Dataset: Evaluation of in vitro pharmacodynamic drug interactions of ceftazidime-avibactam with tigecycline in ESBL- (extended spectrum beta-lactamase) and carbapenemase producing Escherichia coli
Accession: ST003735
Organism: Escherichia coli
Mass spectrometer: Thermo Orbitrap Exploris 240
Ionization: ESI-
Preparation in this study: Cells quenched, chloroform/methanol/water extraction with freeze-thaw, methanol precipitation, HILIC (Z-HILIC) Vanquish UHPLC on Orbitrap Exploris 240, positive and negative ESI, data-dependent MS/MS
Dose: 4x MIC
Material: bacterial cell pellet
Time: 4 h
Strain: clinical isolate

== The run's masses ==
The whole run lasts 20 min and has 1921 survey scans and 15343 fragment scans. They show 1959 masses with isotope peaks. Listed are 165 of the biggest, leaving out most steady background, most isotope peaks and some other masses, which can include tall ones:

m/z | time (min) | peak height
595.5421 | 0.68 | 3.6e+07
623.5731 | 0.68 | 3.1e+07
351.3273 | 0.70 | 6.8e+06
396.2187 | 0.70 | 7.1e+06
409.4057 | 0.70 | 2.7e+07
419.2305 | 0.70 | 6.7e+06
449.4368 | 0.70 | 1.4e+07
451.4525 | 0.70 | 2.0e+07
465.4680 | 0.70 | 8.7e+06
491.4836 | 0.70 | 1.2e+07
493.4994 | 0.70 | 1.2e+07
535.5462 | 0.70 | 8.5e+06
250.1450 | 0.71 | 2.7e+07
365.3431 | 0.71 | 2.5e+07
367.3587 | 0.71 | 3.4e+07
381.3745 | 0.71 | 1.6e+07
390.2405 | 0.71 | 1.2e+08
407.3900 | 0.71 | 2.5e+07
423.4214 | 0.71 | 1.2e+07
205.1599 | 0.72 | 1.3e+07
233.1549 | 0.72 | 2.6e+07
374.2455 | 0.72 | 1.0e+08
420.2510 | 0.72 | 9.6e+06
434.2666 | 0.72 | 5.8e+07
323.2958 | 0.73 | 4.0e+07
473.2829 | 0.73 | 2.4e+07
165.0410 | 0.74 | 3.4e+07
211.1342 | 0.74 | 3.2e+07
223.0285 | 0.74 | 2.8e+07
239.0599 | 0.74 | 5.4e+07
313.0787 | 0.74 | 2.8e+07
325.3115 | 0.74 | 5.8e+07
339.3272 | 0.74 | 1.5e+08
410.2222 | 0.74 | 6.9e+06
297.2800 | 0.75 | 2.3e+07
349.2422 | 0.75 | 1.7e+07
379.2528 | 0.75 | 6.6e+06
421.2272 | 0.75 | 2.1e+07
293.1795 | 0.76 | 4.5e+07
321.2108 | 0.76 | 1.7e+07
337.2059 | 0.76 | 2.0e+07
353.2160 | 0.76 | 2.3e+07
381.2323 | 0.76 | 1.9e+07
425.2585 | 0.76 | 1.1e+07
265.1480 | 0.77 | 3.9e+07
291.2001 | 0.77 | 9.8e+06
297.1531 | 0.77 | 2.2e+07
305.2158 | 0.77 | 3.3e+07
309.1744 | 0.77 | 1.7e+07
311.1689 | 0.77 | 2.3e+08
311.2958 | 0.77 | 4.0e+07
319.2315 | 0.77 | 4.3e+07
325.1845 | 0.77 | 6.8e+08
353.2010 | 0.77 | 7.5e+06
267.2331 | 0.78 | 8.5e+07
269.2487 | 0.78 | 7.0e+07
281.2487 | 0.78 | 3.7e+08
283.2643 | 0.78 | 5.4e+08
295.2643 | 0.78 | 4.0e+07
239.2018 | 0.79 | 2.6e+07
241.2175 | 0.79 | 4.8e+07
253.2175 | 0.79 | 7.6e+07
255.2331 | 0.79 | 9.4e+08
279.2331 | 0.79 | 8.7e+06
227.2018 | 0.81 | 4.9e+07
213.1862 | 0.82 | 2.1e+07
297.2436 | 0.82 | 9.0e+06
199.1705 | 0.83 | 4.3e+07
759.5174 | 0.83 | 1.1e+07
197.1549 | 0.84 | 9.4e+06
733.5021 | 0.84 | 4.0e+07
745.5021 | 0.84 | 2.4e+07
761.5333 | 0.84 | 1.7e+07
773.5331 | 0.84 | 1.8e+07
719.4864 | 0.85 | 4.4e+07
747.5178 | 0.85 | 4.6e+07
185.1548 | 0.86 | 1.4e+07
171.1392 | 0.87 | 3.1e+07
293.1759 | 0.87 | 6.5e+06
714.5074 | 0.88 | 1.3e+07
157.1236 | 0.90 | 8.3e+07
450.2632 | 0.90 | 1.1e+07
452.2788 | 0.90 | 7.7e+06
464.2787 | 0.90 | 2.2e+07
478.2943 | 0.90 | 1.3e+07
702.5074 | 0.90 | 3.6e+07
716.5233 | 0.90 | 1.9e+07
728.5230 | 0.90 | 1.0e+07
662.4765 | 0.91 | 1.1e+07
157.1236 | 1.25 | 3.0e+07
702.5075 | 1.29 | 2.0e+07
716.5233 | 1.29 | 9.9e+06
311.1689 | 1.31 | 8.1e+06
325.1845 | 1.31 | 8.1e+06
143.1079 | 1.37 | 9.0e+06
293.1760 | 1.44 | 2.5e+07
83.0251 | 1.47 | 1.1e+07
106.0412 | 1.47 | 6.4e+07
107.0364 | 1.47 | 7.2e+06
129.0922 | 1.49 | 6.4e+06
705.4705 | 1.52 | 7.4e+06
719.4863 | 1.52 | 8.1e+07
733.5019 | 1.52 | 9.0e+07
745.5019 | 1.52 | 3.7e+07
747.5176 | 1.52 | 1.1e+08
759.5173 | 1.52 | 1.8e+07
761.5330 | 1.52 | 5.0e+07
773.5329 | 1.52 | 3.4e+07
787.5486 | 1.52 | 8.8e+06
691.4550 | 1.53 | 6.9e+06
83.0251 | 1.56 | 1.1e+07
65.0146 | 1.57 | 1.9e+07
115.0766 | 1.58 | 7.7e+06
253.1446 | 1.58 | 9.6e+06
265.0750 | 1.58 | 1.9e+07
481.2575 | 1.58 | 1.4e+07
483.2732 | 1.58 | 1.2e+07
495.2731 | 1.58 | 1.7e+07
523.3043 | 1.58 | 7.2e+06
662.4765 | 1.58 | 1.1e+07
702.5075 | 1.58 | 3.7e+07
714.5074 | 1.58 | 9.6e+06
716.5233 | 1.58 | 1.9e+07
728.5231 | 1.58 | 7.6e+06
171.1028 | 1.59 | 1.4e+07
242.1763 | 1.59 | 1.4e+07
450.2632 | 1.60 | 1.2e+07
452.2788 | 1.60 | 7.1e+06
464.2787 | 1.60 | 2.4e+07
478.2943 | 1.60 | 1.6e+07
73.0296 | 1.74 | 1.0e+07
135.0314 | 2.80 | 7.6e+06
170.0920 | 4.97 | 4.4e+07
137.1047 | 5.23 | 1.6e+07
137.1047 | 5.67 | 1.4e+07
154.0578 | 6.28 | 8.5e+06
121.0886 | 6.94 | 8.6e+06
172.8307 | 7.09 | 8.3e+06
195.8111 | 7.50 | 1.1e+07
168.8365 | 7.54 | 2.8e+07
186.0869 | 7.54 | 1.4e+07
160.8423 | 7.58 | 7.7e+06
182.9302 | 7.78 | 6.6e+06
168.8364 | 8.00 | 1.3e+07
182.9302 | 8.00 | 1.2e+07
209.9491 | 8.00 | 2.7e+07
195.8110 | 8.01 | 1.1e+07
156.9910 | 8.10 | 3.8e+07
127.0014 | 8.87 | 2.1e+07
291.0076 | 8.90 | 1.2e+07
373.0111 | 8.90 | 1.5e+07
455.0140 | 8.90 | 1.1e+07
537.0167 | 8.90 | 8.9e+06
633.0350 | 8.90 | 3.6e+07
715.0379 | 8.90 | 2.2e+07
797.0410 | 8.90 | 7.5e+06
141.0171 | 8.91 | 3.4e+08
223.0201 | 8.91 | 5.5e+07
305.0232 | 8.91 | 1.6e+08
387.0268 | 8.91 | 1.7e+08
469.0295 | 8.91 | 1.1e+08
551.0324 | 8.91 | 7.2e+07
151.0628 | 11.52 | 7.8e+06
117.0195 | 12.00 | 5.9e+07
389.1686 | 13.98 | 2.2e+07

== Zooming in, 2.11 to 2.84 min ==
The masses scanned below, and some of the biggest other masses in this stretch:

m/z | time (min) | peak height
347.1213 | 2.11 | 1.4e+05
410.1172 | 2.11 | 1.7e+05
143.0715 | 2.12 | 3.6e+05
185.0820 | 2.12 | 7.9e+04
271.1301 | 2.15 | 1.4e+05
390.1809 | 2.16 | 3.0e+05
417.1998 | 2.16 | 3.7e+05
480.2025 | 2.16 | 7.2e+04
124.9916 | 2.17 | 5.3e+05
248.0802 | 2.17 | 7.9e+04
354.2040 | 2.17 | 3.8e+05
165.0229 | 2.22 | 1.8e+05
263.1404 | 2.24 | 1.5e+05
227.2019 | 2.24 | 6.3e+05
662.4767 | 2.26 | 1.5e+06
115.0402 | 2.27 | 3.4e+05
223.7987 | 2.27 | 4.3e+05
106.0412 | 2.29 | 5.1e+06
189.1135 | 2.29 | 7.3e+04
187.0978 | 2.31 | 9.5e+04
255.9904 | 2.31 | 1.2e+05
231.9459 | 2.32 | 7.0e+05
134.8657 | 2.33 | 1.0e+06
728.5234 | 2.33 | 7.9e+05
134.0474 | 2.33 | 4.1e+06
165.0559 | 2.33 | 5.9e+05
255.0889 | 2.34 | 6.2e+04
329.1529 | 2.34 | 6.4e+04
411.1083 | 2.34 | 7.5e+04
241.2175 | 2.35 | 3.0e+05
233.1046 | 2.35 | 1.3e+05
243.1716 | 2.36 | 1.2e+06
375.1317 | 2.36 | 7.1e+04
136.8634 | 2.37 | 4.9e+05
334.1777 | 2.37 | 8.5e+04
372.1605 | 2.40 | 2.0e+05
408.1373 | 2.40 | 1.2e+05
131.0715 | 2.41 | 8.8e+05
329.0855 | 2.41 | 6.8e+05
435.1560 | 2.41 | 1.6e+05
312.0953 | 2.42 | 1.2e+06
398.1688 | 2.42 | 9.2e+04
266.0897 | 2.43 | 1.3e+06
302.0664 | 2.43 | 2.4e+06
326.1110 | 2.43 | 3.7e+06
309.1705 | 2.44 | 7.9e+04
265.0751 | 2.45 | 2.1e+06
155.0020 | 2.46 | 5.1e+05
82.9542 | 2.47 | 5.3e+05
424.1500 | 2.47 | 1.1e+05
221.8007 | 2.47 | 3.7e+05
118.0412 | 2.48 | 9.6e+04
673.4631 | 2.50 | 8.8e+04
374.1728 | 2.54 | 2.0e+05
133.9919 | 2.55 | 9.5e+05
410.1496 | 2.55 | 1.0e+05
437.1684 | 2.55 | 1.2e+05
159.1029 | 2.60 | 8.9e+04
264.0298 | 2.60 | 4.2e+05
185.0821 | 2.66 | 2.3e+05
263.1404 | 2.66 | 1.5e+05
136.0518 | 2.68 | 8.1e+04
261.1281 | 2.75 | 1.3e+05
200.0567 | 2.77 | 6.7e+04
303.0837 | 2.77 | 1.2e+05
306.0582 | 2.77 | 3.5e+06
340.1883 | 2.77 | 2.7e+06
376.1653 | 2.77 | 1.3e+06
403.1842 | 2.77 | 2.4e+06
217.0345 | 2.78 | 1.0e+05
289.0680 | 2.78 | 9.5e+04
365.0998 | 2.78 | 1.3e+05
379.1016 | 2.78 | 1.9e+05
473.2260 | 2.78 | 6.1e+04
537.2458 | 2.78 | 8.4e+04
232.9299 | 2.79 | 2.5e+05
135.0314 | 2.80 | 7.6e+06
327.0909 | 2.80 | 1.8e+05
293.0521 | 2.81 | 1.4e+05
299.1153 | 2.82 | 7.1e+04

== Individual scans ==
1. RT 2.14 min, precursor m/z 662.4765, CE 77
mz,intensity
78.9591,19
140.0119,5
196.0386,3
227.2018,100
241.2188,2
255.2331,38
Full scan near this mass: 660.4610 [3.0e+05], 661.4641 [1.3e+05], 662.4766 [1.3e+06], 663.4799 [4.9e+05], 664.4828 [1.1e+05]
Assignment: [M-H]- of PE 14:0_16:0, C35H70NO8P (rule-based lipid annotation).
Peak formulas, by exact mass:
  78.9591 = O3P-
  140.0119 = C2H7NO4P-
  227.2018 = C14H27O2-
  255.2331 = C16H31O2-

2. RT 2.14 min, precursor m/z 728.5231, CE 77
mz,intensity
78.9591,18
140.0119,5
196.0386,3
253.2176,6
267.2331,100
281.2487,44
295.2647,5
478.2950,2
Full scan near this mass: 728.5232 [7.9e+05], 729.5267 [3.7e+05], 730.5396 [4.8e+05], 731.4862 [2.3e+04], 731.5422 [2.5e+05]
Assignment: Level 3: PE 17:1_18:1 | C40H76NO8P | [M-H]-. Chain lengths come from the fragments; sn-positions and double-bond positions are open.
Peak formulas, by exact mass:
  78.9591 = O3P-
  140.0119 = C2H7NO4P-
  253.2176 = C16H29O2-
  267.2331 = C17H31O2-
  281.2487 = C18H33O2-
  295.2647 = C19H35O2-

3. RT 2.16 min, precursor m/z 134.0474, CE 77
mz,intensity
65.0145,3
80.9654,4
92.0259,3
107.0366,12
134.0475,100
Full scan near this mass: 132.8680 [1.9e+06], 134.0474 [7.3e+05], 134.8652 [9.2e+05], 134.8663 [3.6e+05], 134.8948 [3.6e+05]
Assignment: C5H5N5, seen as [M-H]-; assigned to Adenine, Nc1nc[nH]c2ncnc1-2.
Ranked candidates for C5H5N5 [M-H]-:
  Adenine, Nc1nc[nH]c2ncnc1-2: 93%
  none of these: 7%
Peak formulas, by exact mass:
  65.0145 = C3HN2-
  92.0259 = C4H2N3-
  107.0366 = C4H3N4-
  134.0475 = C5H4N5- (precursor)

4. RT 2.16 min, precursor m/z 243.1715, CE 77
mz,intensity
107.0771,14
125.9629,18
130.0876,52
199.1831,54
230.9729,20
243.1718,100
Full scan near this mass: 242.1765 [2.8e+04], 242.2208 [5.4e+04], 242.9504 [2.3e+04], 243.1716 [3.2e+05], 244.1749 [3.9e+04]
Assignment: Likely formula C12H24N2O3 ([M-H]-, ion C12H23N2O3-).

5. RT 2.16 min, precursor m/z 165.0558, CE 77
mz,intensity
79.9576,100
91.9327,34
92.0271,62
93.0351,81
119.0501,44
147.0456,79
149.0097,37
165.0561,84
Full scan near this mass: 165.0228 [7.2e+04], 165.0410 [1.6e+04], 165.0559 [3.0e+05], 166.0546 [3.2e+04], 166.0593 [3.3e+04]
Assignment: Composition C9H9O3-; not identified further.
Peak formulas, by exact mass:
  92.0271 = C6H4O-•
  93.0351 = C6H5O-
  119.0501 = C8H7O-
  147.0456 = C9H7O2-
  165.0561 = C9H9O3- (precursor)

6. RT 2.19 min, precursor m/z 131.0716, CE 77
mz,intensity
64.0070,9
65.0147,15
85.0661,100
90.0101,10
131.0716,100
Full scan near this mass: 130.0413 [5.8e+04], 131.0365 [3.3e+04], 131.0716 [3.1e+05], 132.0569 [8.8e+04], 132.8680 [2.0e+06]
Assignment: Composition C6H11O3-; not identified further.
Peak formulas, by exact mass:
  85.0661 = C5H9O-
  131.0716 = C6H11O3- (precursor)

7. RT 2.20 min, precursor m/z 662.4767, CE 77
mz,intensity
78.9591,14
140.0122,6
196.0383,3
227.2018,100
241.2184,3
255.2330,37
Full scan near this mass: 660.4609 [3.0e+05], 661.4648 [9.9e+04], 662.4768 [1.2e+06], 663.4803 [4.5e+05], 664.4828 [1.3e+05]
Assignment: [M-H]- of PE 14:0_16:0, C35H70NO8P (rule-based lipid annotation).
Peak formulas, by exact mass:
  78.9591 = O3P-
  140.0122 = C2H7NO4P-
  227.2018 = C14H27O2-
  255.2330 = C16H31O2-

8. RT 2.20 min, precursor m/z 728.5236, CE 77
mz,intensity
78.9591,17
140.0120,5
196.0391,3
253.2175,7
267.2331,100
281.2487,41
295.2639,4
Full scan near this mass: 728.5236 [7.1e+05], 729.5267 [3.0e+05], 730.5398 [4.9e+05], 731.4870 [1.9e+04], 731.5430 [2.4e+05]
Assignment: [M-H]- of PE 17:1_18:1, C40H76NO8P (rule-based lipid annotation). Double-bond positions are not determined.
Peak formulas, by exact mass:
  78.9591 = O3P-
  140.0120 = C2H7NO4P-
  253.2175 = C16H29O2-
  267.2331 = C17H31O2-
  281.2487 = C18H33O2-
  295.2639 = C19H35O2-

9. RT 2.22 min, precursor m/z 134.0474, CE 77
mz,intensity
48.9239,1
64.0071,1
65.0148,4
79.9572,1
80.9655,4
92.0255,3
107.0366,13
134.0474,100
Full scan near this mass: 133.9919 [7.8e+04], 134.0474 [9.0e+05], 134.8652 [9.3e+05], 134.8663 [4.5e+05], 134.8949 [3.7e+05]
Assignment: Composition C5H4N5-; not identified further.
Peak formulas, by exact mass:
  65.0148 = C3HN2-
  92.0255 = C4H2N3-
  107.0366 = C4H3N4-
  134.0474 = C5H4N5- (precursor)

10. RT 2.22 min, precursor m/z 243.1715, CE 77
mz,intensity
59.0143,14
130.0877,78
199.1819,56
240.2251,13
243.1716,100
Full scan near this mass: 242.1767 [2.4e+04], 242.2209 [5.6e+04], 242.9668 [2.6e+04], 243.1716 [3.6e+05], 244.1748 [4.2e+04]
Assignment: Likely formula C12H24N2O3 ([M-H]-, ion C12H23N2O3-). Likely class: Carboxylic acids and derivatives.
Peak formulas, by exact mass:
  59.0143 = C2H3O2-
  130.0877 = C6H12NO2-
  199.1819 = C11H23N2O-
  243.1716 = C12H23N2O3- (precursor)

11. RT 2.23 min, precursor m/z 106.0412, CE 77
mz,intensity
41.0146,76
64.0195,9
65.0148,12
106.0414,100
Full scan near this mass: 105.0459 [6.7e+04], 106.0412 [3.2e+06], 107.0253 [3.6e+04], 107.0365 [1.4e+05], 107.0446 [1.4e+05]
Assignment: Composition C5H4N3-; not identified further. Possibly formed in the source.
Peak formulas, by exact mass:
  64.0195 = C4H2N-
  65.0148 = C3HN2-
  106.0414 = C5H4N3- (precursor)

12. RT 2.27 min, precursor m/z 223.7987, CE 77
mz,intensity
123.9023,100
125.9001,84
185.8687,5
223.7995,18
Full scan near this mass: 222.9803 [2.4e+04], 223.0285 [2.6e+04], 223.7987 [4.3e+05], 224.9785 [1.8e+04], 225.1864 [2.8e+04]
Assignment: Reads as inorganic or metal-containing ion. A better scan would help confirm this.

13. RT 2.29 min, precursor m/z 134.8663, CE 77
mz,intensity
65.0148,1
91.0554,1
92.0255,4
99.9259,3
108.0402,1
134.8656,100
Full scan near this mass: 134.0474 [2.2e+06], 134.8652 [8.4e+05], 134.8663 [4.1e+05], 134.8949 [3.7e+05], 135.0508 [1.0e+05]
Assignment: Not annotated. The spectrum may be mixed.

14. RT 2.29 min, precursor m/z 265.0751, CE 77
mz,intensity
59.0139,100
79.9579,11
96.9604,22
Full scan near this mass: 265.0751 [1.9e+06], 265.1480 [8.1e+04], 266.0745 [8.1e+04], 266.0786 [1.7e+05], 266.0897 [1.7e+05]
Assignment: Best ion formula, uncertain: C10H17O6S-. A better scan would help confirm this.
Peak formulas, by exact mass:
  59.0139 = C2H3O2-
  96.9604 = HO4S-

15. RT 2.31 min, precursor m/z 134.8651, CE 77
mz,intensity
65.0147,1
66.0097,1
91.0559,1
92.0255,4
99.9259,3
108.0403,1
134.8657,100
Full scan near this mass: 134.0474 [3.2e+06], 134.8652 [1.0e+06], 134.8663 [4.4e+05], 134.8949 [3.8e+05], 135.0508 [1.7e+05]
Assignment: No confident match or formula. The spectrum may be mixed.

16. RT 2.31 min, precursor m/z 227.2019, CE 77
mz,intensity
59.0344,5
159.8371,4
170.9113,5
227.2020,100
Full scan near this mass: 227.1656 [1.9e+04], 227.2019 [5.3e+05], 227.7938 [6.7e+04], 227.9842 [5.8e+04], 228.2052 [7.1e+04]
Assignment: Composition C14H27O2-; not identified further. Possibly formed in the source.

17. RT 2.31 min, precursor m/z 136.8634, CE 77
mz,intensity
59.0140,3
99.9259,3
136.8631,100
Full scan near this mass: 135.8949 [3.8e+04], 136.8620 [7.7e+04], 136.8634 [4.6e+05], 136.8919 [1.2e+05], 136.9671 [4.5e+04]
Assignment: Reads as inorganic or metal-containing ion. A better scan would help confirm this.

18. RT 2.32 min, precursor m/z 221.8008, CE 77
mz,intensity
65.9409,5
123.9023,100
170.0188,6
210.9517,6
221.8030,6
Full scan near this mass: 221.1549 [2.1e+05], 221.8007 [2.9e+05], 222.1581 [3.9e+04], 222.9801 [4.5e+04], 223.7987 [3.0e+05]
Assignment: Reads as inorganic or metal-containing ion.

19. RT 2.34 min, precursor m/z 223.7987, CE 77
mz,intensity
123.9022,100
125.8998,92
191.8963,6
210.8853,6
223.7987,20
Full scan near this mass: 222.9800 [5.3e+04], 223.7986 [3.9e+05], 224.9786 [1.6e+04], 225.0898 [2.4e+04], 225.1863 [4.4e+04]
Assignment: Reads as inorganic or metal-containing ion.

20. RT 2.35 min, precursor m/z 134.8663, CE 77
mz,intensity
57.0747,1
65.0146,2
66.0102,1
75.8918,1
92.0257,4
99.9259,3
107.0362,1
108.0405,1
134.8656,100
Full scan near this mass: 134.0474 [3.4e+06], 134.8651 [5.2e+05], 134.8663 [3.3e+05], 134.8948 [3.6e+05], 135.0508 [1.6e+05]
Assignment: No annotation. The spectrum may be mixed.

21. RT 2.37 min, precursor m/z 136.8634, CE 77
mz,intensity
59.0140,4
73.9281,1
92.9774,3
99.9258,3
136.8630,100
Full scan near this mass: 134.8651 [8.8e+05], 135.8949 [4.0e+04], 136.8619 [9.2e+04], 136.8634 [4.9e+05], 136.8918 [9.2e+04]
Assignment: Reads as inorganic or metal-containing ion. A better scan would help confirm this.

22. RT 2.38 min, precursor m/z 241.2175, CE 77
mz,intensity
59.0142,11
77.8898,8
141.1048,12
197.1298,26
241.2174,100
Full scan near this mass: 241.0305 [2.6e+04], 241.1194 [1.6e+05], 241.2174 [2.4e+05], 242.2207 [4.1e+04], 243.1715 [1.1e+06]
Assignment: Likely formula C15H30O2 ([M-H]-, ion C15H29O2-). The spectrum may be mixed.

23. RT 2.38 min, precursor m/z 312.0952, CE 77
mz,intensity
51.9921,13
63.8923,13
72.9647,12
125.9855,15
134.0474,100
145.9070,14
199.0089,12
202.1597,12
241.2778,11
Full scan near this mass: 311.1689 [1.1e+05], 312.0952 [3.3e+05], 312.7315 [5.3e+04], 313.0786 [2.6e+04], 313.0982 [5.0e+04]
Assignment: Best ion formula, uncertain: C11H14N5O6-.

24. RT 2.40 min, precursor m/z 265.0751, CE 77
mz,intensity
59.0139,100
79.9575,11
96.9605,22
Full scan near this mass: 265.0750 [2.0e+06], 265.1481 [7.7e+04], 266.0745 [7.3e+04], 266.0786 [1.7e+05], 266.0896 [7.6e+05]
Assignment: Best ion formula, uncertain: C10H17O6S-. A better scan would help confirm this.
Peak formulas, by exact mass:
  59.0139 = C2H3O2-
  96.9605 = HO4S-

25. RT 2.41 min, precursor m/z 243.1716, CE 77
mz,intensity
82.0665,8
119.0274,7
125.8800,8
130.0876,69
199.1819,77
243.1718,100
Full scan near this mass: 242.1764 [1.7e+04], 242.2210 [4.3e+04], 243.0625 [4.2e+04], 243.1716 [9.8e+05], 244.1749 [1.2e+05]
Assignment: Likely formula C12H24N2O3 ([M-H]-, ion C12H23N2O3-).
Peak formulas, by exact mass:
  82.0665 = C5H8N-
  130.0876 = C6H12NO2-
  199.1819 = C11H23N2O-
  243.1718 = C12H23N2O3- (precursor)

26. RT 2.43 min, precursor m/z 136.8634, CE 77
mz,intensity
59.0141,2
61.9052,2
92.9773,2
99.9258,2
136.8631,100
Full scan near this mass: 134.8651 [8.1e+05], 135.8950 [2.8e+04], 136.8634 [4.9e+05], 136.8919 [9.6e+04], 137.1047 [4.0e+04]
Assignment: Reads as inorganic or metal-containing ion. A better scan would help confirm this.

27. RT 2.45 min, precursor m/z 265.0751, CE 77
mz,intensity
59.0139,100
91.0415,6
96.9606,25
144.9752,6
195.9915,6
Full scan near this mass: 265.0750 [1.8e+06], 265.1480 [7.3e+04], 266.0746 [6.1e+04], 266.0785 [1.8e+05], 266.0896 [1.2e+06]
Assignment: Likely formula C10H18O6S ([M-H]-, ion C10H17O6S-).
Peak formulas, by exact mass:
  59.0139 = C2H3O2-
  96.9606 = HO4S-

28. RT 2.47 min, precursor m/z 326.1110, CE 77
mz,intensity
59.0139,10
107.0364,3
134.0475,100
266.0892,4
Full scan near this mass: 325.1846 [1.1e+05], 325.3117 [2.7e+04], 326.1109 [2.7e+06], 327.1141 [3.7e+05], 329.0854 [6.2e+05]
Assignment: Elutes with scan 23, and together they fit one molecule, C10H13N5O4, as [M+HCOO]- there and [M+CH3COO]- here. Likely Adenosine, Nc1ncnc2c1ncn2C1OC(CO)C(O)C1O (C10H13N5O4, [M+CH3COO]-).
Ranked candidates for C10H13N5O4 [M+CH3COO]-:
  Adenosine, Nc1ncnc2c1ncn2C1OC(CO)C(O)C1O: 72%
  none of these: 28%
Peak formulas, by exact mass:
  59.0139 = C2H3O2-
  134.0475 = C5H4N5- deprotonated adenine
  266.0892 = C10H12N5O4-

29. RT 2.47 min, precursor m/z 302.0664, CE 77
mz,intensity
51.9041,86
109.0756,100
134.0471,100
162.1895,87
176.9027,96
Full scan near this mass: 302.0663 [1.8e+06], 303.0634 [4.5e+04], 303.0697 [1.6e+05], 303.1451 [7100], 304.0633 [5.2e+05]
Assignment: Appears at about the same time as scan 28, and the two masses fit one molecule, C10H13N5O4, as [M+CH3COO]- there and [M+Cl]- here. Tentatively Adenosine, Nc1ncnc2c1ncn2C1OC(CO)C(O)C1O (C10H13N5O4, [M+Cl]-). Some main peaks are unassigned, so the spectrum may be mixed.

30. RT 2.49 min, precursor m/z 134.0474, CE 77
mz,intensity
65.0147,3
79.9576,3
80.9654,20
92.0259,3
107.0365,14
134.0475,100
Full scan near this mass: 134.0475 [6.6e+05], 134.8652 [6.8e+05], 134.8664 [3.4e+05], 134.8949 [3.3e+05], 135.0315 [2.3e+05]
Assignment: Composition C5H4N5-; not identified further. Possibly formed in the source.

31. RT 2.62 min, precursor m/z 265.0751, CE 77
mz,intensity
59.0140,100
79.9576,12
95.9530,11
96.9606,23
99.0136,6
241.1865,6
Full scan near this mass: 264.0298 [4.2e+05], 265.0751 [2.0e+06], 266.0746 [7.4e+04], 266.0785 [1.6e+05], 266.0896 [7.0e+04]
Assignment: Composition C10H17O6S-; not identified further. A better scan would help confirm this.
Peak formulas, by exact mass:
  59.0140 = C2H3O2-
  96.9606 = HO4S-

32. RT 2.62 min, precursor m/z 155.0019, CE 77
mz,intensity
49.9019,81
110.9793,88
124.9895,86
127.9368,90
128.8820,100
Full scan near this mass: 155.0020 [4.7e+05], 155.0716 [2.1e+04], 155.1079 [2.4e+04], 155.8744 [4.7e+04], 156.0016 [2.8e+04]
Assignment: Best ion formula, uncertain: C3H7O5S-. A better scan would help confirm this. Some main peaks are unassigned, so the spectrum may be mixed.

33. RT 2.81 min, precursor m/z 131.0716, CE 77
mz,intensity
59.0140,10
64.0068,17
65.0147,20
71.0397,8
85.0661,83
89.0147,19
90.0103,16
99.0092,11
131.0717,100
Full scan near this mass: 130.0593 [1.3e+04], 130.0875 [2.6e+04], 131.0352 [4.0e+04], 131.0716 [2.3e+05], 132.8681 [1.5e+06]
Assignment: Composition C6H11O3-; not identified further. A better scan would help confirm this.
Peak formulas, by exact mass:
  59.0140 = C2H3O2-
  85.0661 = C5H9O-
  131.0717 = C6H11O3- (precursor)

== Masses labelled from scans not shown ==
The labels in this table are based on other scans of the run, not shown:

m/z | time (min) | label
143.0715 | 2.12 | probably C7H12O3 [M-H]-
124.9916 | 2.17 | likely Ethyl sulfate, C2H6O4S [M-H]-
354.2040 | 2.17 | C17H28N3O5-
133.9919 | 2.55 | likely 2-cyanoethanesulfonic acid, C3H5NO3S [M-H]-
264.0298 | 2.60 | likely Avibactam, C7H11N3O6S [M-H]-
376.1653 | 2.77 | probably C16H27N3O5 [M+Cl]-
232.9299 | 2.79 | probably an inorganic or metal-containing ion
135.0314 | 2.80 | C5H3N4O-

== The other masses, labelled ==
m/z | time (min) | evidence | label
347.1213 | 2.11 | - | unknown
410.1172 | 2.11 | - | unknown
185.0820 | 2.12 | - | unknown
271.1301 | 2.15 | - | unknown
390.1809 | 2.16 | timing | probably [M+Cl]- of the molecule that gives 354.2040 (C17H29N3O5)
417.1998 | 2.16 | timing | probably [M+NO3]- of the molecule that gives 354.2040 (C17H29N3O5)
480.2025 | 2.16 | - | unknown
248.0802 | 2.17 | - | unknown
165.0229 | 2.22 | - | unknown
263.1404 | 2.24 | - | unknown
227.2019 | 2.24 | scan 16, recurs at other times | probably C14H27O2- (perhaps background, or a peak's tail)
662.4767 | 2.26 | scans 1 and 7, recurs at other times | PE 14:0_16:0, C35H70NO8P [M-H]- (perhaps background, or a peak's tail)
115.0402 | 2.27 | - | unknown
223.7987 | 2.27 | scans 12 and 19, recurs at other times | probably an inorganic or metal-containing ion (perhaps background, or a peak's tail)
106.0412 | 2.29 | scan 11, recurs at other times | C5H4N3- (perhaps background, or a peak's tail)
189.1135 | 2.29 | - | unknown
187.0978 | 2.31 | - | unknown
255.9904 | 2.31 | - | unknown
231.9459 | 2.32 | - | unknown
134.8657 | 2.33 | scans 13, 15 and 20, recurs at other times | unknown (perhaps background, or a peak's tail)
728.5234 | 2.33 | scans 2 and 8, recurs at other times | PE 17:1_18:1, C40H76NO8P [M-H]- (perhaps background, or a peak's tail)
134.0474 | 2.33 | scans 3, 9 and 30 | Adenine, C5H5N5 [M-H]-
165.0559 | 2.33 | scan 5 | C9H9O3-
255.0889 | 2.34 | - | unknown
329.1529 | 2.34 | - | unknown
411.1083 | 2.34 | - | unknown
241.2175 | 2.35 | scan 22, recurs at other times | probably C15H30O2 [M-H]- (the spectrum may be mixed) (perhaps background, or a peak's tail)
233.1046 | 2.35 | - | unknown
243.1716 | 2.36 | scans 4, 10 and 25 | probably C12H24N2O3 [M-H]-
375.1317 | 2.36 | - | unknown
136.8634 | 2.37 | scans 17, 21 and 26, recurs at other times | probably an inorganic or metal-containing ion (perhaps background, or a peak's tail)
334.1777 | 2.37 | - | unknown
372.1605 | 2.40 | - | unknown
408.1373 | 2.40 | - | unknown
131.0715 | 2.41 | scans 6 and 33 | C6H11O3-
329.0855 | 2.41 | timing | probably [M+NO3]- of the molecule that gives 326.1110 (likely Adenosine)
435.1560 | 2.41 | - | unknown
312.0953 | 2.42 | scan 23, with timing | probably [M+HCOO]- of the molecule that gives 326.1110 (likely Adenosine)
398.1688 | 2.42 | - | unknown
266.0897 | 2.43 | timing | probably [M-H]- of the molecule that gives 326.1110 (likely Adenosine)
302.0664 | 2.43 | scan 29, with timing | probably [M+Cl]- of the molecule that gives 326.1110 (likely Adenosine)
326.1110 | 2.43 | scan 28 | likely Adenosine, C10H13N5O4 [M+CH3COO]-
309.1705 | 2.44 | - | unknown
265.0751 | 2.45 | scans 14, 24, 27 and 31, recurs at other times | probably C10H18O6S [M-H]- (perhaps background, or a peak's tail)
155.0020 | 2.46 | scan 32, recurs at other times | tentatively C3H7O5S- (the spectrum may be mixed) (perhaps background, or a peak's tail)
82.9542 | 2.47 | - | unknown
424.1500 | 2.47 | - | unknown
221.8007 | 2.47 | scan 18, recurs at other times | probably an inorganic or metal-containing ion (perhaps background, or a peak's tail)
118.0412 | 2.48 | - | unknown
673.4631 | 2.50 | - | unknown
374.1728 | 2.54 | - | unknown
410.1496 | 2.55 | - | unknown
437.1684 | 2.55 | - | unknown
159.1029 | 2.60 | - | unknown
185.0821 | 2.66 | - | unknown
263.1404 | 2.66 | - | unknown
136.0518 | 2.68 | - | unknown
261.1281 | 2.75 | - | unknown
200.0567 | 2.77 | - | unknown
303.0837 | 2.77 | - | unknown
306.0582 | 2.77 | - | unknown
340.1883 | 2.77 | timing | probably [M-H]- of the molecule that gives 376.1653 (C16H27N3O5)
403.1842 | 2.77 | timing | probably [M+NO3]- of the molecule that gives 376.1653 (C16H27N3O5)
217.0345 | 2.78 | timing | probably [M-H+CH3COONa]- of the molecule that gives 135.0314 (C5H4N4O)
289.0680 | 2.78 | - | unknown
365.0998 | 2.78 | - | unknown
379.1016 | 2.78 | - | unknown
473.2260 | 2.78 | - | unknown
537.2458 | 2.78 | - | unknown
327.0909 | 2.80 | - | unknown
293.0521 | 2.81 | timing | probably [2M+Na-2H]- of the molecule that gives 135.0314 (C5H4N4O)
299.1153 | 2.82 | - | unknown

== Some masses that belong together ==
- At 2.17 min, 3 masses probably come from one molecule, C17H29N3O5: 354.2040 [M-H]-, 390.1809 [M+Cl]- and 417.1998 [M+NO3]-.
- At 2.43 min, 5 masses probably come from one molecule, likely Adenosine (C10H13N5O4): 326.1110 [M+CH3COO]-, 266.0897 [M-H]-, 312.0953 [M+HCOO]-, 302.0664 [M+Cl]- and 329.0855 [M+NO3]-.
- At 2.77 min, 3 masses probably come from one molecule, C16H27N3O5: 376.1653 [M+Cl]-, 340.1883 [M-H]- and 403.1842 [M+NO3]-.
- At 2.80 min, 3 masses probably come from one molecule, C5H4N4O: 135.0314 [M-H]-, 217.0345 [M-H+CH3COONa]- and 293.0521 [2M+Na-2H]-.